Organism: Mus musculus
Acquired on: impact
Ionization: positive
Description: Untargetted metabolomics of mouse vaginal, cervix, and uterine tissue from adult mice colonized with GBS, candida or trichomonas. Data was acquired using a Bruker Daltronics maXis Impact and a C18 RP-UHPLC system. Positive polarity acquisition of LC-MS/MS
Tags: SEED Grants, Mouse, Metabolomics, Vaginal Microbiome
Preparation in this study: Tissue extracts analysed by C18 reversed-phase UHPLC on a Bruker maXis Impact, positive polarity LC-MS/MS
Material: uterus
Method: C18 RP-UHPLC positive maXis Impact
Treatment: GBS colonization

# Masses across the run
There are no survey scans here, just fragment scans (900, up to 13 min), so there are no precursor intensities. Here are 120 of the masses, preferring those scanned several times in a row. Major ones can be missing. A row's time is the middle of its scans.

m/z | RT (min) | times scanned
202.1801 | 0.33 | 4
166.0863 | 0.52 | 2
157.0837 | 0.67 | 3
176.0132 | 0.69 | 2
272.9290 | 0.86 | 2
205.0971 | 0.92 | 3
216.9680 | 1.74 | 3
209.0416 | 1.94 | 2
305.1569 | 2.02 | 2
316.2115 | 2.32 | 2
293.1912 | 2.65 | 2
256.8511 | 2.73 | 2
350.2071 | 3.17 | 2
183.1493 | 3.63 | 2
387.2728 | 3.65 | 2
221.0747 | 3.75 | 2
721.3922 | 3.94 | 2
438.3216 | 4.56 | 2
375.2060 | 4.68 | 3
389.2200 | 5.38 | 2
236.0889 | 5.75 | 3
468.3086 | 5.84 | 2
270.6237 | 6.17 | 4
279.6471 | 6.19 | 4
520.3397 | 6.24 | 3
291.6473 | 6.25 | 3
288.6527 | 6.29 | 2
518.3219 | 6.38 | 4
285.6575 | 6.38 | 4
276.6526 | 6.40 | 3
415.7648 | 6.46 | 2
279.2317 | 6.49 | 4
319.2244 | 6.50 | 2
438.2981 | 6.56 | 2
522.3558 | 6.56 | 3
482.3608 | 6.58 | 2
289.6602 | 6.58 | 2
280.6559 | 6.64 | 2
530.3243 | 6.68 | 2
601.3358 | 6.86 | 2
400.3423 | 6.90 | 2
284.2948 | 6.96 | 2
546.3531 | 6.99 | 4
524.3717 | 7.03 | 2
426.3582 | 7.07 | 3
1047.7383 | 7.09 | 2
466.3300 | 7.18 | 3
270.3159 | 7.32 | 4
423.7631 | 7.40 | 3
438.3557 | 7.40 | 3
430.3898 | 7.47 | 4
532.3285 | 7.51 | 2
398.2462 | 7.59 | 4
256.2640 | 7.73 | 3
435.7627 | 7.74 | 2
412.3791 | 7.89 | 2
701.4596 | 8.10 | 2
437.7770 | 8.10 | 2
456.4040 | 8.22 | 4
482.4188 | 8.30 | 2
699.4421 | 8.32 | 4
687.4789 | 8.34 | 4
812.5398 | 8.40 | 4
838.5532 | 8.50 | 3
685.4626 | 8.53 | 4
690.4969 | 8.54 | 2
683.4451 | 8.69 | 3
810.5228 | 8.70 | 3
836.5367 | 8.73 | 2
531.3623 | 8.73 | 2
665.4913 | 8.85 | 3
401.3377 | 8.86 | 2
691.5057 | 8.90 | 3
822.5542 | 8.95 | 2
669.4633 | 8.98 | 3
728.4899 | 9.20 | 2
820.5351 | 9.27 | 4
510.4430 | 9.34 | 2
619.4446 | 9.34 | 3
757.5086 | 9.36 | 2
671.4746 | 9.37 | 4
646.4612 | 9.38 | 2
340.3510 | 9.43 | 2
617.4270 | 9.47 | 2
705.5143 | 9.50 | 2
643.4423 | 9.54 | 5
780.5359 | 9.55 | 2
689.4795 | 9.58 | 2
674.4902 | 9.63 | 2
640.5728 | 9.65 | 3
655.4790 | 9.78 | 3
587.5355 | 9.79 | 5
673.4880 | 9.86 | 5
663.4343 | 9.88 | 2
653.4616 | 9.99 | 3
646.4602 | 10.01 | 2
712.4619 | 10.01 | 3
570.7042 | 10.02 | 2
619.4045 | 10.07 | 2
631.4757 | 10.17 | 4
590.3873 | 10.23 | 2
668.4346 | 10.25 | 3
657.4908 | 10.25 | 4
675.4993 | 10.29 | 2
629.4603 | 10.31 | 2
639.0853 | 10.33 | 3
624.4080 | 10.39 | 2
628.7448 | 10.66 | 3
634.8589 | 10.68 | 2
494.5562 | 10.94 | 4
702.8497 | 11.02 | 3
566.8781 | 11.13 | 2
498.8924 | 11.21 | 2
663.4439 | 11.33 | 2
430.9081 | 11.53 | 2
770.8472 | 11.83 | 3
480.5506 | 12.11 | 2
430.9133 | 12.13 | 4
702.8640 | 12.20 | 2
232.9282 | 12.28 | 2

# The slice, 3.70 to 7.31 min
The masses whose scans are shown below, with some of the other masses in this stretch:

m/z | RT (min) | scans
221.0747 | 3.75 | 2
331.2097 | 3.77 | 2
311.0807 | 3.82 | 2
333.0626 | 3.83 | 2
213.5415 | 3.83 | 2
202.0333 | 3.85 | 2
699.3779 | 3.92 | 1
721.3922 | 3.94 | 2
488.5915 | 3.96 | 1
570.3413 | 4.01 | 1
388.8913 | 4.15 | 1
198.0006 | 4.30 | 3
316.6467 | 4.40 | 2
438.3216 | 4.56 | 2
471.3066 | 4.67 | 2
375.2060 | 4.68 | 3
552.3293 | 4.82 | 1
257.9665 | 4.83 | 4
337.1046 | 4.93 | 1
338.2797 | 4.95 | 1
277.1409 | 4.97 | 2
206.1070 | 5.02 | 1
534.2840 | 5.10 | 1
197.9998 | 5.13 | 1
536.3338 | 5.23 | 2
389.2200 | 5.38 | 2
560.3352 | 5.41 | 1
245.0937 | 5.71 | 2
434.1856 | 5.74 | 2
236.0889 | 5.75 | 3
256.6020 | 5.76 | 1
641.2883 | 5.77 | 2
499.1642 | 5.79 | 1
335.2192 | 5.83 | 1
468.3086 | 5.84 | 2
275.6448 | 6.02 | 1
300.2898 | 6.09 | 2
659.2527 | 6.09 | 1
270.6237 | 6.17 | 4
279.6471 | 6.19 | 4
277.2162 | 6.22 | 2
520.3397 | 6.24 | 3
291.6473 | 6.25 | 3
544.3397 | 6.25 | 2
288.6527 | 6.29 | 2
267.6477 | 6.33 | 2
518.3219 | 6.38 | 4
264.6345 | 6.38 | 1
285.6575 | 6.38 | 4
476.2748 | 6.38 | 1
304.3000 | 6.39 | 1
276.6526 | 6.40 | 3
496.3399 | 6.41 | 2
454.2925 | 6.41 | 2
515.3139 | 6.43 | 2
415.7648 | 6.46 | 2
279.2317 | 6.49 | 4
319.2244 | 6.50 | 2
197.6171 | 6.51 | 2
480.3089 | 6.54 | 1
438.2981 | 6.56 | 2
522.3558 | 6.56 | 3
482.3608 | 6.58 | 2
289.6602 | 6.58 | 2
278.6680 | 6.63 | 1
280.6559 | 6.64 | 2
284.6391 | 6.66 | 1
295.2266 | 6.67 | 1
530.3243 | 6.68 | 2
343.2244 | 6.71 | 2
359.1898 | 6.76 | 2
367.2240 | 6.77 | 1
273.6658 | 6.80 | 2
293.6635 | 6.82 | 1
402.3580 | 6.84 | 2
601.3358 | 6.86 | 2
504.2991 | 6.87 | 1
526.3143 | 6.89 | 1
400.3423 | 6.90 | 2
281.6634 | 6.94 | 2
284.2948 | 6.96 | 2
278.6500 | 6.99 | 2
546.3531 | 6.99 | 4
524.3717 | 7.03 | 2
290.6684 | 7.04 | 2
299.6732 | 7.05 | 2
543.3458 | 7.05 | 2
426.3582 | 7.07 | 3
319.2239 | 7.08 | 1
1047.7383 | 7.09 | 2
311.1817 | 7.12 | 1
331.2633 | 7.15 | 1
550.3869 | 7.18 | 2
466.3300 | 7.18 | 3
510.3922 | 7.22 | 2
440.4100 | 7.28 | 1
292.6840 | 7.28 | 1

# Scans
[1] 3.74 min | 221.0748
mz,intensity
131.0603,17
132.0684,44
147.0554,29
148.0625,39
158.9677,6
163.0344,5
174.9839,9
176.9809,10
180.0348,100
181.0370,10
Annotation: By mass alone: 148.0625 C6H6N5+, 131.0603 C8H7N2+.

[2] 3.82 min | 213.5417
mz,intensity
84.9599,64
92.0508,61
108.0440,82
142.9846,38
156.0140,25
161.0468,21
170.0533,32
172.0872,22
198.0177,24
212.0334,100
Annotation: Unassigned.

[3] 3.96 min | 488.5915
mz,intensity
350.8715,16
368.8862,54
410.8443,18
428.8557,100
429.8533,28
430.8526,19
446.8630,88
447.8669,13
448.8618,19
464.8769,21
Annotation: Reads as inorganic or metal-containing ion.

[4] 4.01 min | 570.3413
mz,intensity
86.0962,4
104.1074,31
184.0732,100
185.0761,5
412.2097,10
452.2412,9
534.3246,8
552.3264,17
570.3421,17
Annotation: A weak lead: LPC 18:1;O3, C26H52NO10P, [M+H]+.
Assigned peaks:
  570.3421: C26H53NO10P+ (precursor)
  452.2412: C20H39NO8P+
  412.2097: C17H35NO8P+
  104.1074: C5H14NO+
  86.0962: C5H12N+

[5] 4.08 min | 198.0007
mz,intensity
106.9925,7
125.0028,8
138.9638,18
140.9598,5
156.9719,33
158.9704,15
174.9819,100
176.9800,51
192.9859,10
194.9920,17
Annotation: Reads as inorganic or metal-containing ion.

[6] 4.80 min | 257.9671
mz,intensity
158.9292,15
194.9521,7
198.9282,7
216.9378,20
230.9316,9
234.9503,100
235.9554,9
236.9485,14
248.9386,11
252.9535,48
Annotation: Reads as inorganic or metal-containing ion.

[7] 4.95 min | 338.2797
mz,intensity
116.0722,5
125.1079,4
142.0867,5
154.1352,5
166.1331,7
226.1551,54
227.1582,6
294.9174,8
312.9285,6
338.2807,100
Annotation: By mass alone: 142.0867 C7H12NO2+, 125.1079 C7H13N2+.

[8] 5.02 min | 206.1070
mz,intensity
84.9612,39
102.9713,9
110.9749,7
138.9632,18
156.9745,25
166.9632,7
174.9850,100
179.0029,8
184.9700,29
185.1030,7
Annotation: Reads as inorganic or metal-containing ion.

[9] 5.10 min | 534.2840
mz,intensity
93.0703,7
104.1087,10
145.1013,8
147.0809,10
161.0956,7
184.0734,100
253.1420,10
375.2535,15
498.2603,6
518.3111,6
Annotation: By mass alone: 145.1013 C11H13+, 93.0703 C7H9+.

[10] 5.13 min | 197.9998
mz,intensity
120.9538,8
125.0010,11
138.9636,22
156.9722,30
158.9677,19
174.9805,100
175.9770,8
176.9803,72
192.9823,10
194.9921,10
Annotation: Reads as inorganic or metal-containing ion.

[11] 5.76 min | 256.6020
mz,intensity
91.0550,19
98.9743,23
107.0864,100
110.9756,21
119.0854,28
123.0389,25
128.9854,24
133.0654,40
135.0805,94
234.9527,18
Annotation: Unassigned.

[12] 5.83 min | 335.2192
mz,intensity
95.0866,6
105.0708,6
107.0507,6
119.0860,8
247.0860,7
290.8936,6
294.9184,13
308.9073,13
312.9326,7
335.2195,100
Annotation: Best ion formula, uncertain: C18H32NaO4+. This spectrum alone may not be enough to confirm it.

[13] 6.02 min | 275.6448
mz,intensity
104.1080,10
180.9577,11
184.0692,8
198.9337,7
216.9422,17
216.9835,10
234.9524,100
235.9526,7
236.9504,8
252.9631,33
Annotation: Reads as inorganic or metal-containing ion.

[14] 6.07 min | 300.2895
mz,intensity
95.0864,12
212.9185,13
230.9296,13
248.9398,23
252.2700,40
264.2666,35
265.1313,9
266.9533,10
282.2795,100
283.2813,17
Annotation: A weak lead: SPB 18:1;O2, C18H37NO2, [M+H]+.
Assigned peaks:
  282.2795: C18H36NO+ loss of H2O
  252.2700: C17H34N+ loss of CH4O2
  95.0864: C7H11+

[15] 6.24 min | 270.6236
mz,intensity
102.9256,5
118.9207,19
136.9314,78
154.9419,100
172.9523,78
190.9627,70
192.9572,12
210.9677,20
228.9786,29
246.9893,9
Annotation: Reads as inorganic or metal-containing ion.

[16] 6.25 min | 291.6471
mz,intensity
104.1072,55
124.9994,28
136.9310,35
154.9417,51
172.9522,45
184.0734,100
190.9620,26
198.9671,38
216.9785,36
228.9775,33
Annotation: Not annotated.

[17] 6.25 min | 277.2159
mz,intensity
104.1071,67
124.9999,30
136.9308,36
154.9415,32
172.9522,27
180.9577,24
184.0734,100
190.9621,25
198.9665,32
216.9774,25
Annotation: Unknown.

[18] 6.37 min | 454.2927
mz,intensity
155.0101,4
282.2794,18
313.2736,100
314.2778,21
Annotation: lysophosphatidylethanolamine; LPE 16:0; C21H44NO7P; [M+H]+. Branching and the place of the chain on the backbone are not determined.
Assigned peaks:
  313.2736: C19H37O3+
  282.2794: C18H36NO+
  155.0101: C3H8O5P+

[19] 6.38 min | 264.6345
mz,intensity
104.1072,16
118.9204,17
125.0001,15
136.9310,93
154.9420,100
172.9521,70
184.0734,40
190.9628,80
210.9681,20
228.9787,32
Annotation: Reads as inorganic or metal-containing ion.

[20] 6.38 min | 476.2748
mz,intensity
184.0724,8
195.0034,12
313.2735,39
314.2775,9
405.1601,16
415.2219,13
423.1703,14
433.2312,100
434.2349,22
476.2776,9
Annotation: Appears at about the same time as scan 18, and together they fit one molecule, C21H44NO7P, as [M+H]+ there and [M+Na]+ here. So this ion is probably C21H44NNaO7P+.

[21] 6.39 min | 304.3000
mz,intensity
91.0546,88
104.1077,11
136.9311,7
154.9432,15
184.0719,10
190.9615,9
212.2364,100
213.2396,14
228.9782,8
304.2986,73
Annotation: By mass alone: 104.1077 C5H14NO+, 91.0546 C7H7+. Commonly read as 91.0546 (benzyl or tropylium), though other structures fit.

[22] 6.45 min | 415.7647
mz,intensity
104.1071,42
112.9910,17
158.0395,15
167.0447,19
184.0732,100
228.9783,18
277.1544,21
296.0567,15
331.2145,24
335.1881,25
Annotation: By mass alone: 104.1071 C5H14NO+. Commonly read as 104.1071 (choline), though other structures fit.

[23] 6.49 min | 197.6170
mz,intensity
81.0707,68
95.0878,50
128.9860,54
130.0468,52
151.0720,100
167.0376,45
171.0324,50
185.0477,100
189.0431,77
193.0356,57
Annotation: No confident match or formula.

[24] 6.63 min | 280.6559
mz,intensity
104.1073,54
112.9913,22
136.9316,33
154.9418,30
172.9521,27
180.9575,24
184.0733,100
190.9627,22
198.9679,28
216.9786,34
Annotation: Reads as inorganic or metal-containing ion. This scan alone may not settle the call.

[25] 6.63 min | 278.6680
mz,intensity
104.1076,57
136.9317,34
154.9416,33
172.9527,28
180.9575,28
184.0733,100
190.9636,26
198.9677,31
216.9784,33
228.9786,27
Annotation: Unassigned.

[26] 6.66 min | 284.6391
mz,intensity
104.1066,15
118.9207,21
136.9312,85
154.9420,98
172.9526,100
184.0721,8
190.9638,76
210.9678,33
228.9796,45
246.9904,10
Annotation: Reads as inorganic or metal-containing ion.

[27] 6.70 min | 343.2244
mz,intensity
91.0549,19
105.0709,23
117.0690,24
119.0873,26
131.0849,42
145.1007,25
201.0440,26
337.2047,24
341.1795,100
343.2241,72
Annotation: Composition C20H32NaO3+; not identified further.

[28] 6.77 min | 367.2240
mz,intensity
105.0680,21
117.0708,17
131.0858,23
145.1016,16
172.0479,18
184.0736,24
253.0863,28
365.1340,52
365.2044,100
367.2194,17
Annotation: By mass alone: 145.1016 C11H13+, 131.0858 C10H11+.

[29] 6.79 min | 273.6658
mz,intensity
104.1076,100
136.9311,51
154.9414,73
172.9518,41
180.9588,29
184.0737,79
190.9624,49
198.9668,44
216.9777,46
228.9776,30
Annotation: Reads as inorganic or metal-containing ion.

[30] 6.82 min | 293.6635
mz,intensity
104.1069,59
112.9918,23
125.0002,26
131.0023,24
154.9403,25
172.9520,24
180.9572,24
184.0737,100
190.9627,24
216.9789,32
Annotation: Unknown.

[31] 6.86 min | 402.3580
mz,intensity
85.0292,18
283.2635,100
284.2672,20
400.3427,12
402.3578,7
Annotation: [M]+ of C23H48NO4; a weak lead is 2-hexadecanoyloxyethyl-bis(2-hydroxyethyl)-methylazanium, CCCCCCCCCCCCCCCC(=O)OCC[N+](C)(CCO)CCO or something close to it.
Assigned peaks:
  402.3578: C23H48NO4+ (precursor)
  283.2635: C18H35O2+
  85.0292: C4H5O2+

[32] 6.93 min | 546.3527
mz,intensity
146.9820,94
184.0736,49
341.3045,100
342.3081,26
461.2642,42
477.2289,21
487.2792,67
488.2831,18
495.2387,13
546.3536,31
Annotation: Composition C26H54NNaO7P+; not identified further. Class: Glycerophospholipids.
Assigned peaks:
  546.3536: C26H54NNaO7P+ (precursor)
  487.2792: C23H45NaO7P+ loss of C3H9N
  461.2642: C21H43NaO7P+ loss of C5H11N
  146.9820: C2H5NaO4P+

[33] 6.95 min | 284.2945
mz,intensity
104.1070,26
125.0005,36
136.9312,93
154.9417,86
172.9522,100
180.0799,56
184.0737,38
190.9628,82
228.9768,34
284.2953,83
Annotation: By mass alone: 104.1070 C5H14NO+. Commonly read as 104.1070 (choline), though other structures fit.

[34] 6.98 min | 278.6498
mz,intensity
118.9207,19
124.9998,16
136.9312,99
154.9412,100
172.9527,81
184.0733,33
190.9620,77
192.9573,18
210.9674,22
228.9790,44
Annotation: Reads as inorganic or metal-containing ion. This scan alone may not settle the call.

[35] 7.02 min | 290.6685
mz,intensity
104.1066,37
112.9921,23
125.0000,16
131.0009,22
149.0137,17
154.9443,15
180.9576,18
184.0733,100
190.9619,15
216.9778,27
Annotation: Not annotated.

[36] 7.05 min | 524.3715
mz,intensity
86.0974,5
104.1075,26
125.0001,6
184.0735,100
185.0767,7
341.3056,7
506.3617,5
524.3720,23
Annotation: lysophosphatidylcholine; LPC 18:0; C26H54NO7P; [M+H]+.
Assigned peaks:
  524.3720: C26H55NO7P+ (precursor)
  506.3617: C26H53NO6P+ loss of H2O
  341.3056: C21H41O3+
  125.0001: C2H6O4P+
  104.1075: C5H14NO+
  86.0974: C5H12N+

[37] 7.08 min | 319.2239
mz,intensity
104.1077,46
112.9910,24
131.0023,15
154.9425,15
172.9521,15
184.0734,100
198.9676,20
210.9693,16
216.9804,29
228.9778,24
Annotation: By mass alone: 104.1077 C5H14NO+. Commonly read as 104.1077 (choline), though other structures fit.

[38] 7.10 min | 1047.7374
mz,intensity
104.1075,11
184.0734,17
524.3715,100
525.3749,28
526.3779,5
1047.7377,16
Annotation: Comes out with scan 36, and together they fit one molecule, C26H54NO7P, as [M+H]+ there and [2M+H]+ here. The ion is then C52H109N2O14P2+.

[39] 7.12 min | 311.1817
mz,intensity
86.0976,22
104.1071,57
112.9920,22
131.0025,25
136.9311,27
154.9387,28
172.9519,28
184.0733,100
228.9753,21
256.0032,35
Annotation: By mass alone: 104.1071 C5H14NO+. Commonly read as 104.1071 (choline), though other structures fit.

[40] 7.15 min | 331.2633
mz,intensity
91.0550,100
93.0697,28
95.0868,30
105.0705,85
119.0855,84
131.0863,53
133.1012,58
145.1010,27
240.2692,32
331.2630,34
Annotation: Ion C22H35O2+, likely [M+H]+ of C22H34O2; structure open. Class: Fatty Acyls.
Assigned peaks:
  331.2630: C22H35O2+ (precursor)
  145.1010: C11H13+
  133.1012: C10H13+
  131.0863: C10H11+
  119.0855: C9H11+
  105.0705: C8H9+
  93.0697: C7H9+
  91.0550: C7H7+

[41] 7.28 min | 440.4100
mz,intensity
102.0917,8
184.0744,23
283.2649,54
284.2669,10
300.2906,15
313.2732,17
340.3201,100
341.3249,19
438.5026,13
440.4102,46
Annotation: Composition C27H54NO3+; not identified further. This scan alone may not settle the call.

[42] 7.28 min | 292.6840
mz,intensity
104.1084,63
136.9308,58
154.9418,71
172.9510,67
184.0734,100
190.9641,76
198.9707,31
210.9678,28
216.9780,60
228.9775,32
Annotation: Reads as inorganic or metal-containing ion.

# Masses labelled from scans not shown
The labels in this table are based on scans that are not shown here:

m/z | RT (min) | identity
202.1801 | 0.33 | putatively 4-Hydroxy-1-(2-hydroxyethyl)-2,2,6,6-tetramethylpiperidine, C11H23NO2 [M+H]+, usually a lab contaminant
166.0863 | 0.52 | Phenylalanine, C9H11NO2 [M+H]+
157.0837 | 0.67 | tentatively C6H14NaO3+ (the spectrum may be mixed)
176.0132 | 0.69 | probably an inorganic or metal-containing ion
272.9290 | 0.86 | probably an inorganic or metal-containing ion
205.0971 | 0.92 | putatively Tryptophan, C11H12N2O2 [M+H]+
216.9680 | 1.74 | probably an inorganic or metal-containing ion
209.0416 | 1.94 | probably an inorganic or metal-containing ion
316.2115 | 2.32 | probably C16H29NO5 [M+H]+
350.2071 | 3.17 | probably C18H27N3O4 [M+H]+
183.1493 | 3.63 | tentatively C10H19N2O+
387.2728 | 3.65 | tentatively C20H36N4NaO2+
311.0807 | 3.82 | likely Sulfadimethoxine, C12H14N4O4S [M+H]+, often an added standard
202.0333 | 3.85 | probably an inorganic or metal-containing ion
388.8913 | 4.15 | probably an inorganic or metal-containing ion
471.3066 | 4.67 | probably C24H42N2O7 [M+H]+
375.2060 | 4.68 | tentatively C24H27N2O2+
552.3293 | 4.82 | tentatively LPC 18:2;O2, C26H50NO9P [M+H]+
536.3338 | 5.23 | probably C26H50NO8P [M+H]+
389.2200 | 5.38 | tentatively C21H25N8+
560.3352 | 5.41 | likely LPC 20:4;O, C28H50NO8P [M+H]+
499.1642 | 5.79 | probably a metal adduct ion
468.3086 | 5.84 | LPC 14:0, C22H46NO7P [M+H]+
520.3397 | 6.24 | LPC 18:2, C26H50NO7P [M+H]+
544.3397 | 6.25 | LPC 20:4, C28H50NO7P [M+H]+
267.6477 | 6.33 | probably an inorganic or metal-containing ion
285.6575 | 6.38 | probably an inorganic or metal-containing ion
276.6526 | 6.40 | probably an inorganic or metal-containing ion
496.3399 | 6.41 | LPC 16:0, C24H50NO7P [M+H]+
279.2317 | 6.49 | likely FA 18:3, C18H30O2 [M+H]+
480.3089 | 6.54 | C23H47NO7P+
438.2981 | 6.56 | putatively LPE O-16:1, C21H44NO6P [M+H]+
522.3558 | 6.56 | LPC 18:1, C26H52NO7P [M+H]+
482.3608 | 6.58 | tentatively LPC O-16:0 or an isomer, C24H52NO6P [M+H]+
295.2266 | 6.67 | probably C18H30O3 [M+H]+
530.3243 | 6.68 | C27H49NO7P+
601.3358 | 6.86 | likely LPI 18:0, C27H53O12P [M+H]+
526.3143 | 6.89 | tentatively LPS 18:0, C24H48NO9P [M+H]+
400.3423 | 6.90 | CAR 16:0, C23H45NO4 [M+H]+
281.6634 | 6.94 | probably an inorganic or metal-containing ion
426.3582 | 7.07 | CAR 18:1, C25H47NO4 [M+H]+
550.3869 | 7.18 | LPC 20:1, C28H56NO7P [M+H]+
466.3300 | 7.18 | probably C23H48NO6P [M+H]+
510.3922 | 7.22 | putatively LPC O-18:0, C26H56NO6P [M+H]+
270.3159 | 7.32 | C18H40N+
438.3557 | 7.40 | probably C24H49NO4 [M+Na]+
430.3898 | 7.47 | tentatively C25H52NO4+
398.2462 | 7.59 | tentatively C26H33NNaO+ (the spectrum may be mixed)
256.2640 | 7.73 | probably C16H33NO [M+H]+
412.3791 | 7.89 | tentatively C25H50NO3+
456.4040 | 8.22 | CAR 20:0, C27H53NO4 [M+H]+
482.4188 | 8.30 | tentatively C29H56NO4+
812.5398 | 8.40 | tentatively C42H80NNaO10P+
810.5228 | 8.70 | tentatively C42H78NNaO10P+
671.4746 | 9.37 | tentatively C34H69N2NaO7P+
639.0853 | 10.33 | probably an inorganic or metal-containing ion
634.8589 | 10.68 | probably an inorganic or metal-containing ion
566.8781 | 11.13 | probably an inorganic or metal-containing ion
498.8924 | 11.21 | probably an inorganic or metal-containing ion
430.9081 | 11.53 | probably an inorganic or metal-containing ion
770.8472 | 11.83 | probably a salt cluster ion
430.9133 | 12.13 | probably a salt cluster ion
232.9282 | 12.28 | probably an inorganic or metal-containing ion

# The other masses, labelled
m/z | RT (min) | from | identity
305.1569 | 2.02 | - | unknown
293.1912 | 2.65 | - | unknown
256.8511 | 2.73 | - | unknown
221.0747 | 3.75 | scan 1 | unknown
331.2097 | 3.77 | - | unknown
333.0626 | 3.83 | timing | probably [M+Na]+ of the molecule that gives 311.0807 (likely Sulfadimethoxine), often an added standard
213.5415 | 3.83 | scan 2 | unknown
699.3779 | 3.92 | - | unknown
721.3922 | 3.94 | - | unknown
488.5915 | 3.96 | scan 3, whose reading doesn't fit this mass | unknown
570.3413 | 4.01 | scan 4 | tentatively LPC 18:1;O3, C26H52NO10P [M+H]+
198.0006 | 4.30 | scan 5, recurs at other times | probably an inorganic or metal-containing ion (perhaps background, or a peak's tail)
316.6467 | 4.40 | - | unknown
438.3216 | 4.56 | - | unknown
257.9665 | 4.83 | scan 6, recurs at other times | probably an inorganic or metal-containing ion (perhaps background, or a peak's tail)
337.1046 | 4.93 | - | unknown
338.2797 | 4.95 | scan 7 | unknown
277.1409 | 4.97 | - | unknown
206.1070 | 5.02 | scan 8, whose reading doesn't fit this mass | unknown
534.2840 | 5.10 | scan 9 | unknown
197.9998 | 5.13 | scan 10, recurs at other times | probably an inorganic or metal-containing ion (perhaps background, or a peak's tail)
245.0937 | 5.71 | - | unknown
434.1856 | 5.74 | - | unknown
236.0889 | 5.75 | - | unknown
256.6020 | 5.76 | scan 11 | unknown
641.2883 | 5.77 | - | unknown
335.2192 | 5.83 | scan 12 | tentatively C18H32NaO4+
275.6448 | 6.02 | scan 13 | probably an inorganic or metal-containing ion
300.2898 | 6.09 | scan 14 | tentatively SPB 18:1;O2, C18H37NO2 [M+H]+
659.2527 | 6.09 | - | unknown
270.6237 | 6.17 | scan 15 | probably an inorganic or metal-containing ion
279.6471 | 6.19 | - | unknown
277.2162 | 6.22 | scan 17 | unknown
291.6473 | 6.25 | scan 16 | unknown
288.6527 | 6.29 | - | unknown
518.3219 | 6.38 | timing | probably [M+Na]+ of the molecule that gives 496.3399 (LPC 16:0)
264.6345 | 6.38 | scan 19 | probably an inorganic or metal-containing ion
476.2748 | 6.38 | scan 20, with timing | probably [M+Na]+ of the molecule that gives 454.2925 (LPE 16:0)
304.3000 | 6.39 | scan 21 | unknown
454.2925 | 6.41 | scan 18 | LPE 16:0, C21H44NO7P [M+H]+
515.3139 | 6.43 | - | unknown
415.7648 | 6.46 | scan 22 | unknown
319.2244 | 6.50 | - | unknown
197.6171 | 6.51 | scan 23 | unknown
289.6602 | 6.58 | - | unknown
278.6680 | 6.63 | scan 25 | unknown
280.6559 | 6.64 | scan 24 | probably an inorganic or metal-containing ion
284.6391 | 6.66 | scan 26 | probably an inorganic or metal-containing ion
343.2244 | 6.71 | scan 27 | probably C20H32NaO3+
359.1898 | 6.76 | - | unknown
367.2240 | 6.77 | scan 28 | unknown
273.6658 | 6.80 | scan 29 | probably an inorganic or metal-containing ion
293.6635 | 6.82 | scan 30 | unknown
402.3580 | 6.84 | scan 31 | tentatively 2-hexadecanoyloxyethyl-bis(2-hydroxyethyl)-methylazanium or an isomer, C23H48NO4 [M]+, usually a lab contaminant
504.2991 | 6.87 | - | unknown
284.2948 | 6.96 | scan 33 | unknown
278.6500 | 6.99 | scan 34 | probably an inorganic or metal-containing ion
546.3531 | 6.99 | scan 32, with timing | probably [M+Na]+ of the molecule that gives 524.3717 (LPC 18:0)
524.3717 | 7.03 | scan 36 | LPC 18:0, C26H54NO7P [M+H]+
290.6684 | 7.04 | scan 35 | unknown
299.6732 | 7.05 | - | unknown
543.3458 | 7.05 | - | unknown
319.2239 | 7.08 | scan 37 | unknown
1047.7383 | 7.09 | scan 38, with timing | probably [2M+H]+ of the molecule that gives 524.3717 (LPC 18:0)
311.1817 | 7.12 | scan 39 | unknown
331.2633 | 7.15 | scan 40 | probably C22H34O2 [M+H]+
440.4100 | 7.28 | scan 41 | probably C27H54NO3+
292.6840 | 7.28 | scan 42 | probably an inorganic or metal-containing ion
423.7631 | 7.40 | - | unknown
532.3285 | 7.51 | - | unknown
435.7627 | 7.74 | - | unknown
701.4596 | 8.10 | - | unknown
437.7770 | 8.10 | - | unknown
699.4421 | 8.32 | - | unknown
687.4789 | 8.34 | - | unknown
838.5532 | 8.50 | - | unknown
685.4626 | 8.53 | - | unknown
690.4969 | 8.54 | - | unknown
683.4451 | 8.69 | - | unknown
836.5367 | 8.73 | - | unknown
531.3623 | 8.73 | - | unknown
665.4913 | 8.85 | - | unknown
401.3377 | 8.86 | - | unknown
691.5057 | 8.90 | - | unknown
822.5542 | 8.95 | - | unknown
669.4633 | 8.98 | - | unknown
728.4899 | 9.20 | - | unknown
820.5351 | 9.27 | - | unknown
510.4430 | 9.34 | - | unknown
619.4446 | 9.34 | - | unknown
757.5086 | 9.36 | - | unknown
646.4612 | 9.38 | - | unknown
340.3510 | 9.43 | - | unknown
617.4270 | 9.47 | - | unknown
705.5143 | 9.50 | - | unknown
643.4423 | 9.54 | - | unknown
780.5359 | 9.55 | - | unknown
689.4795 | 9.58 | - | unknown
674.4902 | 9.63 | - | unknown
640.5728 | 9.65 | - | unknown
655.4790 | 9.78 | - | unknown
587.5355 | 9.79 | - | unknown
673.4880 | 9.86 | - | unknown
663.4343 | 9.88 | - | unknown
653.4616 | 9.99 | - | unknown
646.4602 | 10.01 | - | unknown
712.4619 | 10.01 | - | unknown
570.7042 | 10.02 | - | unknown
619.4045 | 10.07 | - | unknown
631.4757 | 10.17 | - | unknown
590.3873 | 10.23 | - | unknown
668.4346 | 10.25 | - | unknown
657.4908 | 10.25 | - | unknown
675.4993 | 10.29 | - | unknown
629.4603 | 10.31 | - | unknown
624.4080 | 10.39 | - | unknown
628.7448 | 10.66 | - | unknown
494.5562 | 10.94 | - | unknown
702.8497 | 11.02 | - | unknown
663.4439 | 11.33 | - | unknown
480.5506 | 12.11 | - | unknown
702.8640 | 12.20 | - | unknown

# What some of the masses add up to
- At 3.82 min, 2 masses probably come from one molecule, likely Sulfadimethoxine (C12H14N4O4S), often an added standard: 311.0807 [M+H]+ and 333.0626 [M+Na]+.
- At 6.41 min, 2 masses probably come from one molecule, LPC 16:0 (C24H50NO7P): 496.3399 [M+H]+ and 518.3219 [M+Na]+.
- At 6.41 min, 2 masses probably come from one molecule, LPE 16:0 (C21H44NO7P): 454.2925 [M+H]+ and 476.2748 [M+Na]+.
- At 7.03 min, 3 masses probably come from one molecule, LPC 18:0 (C26H54NO7P): 524.3717 [M+H]+, 546.3531 [M+Na]+ and 1047.7383 [2M+H]+.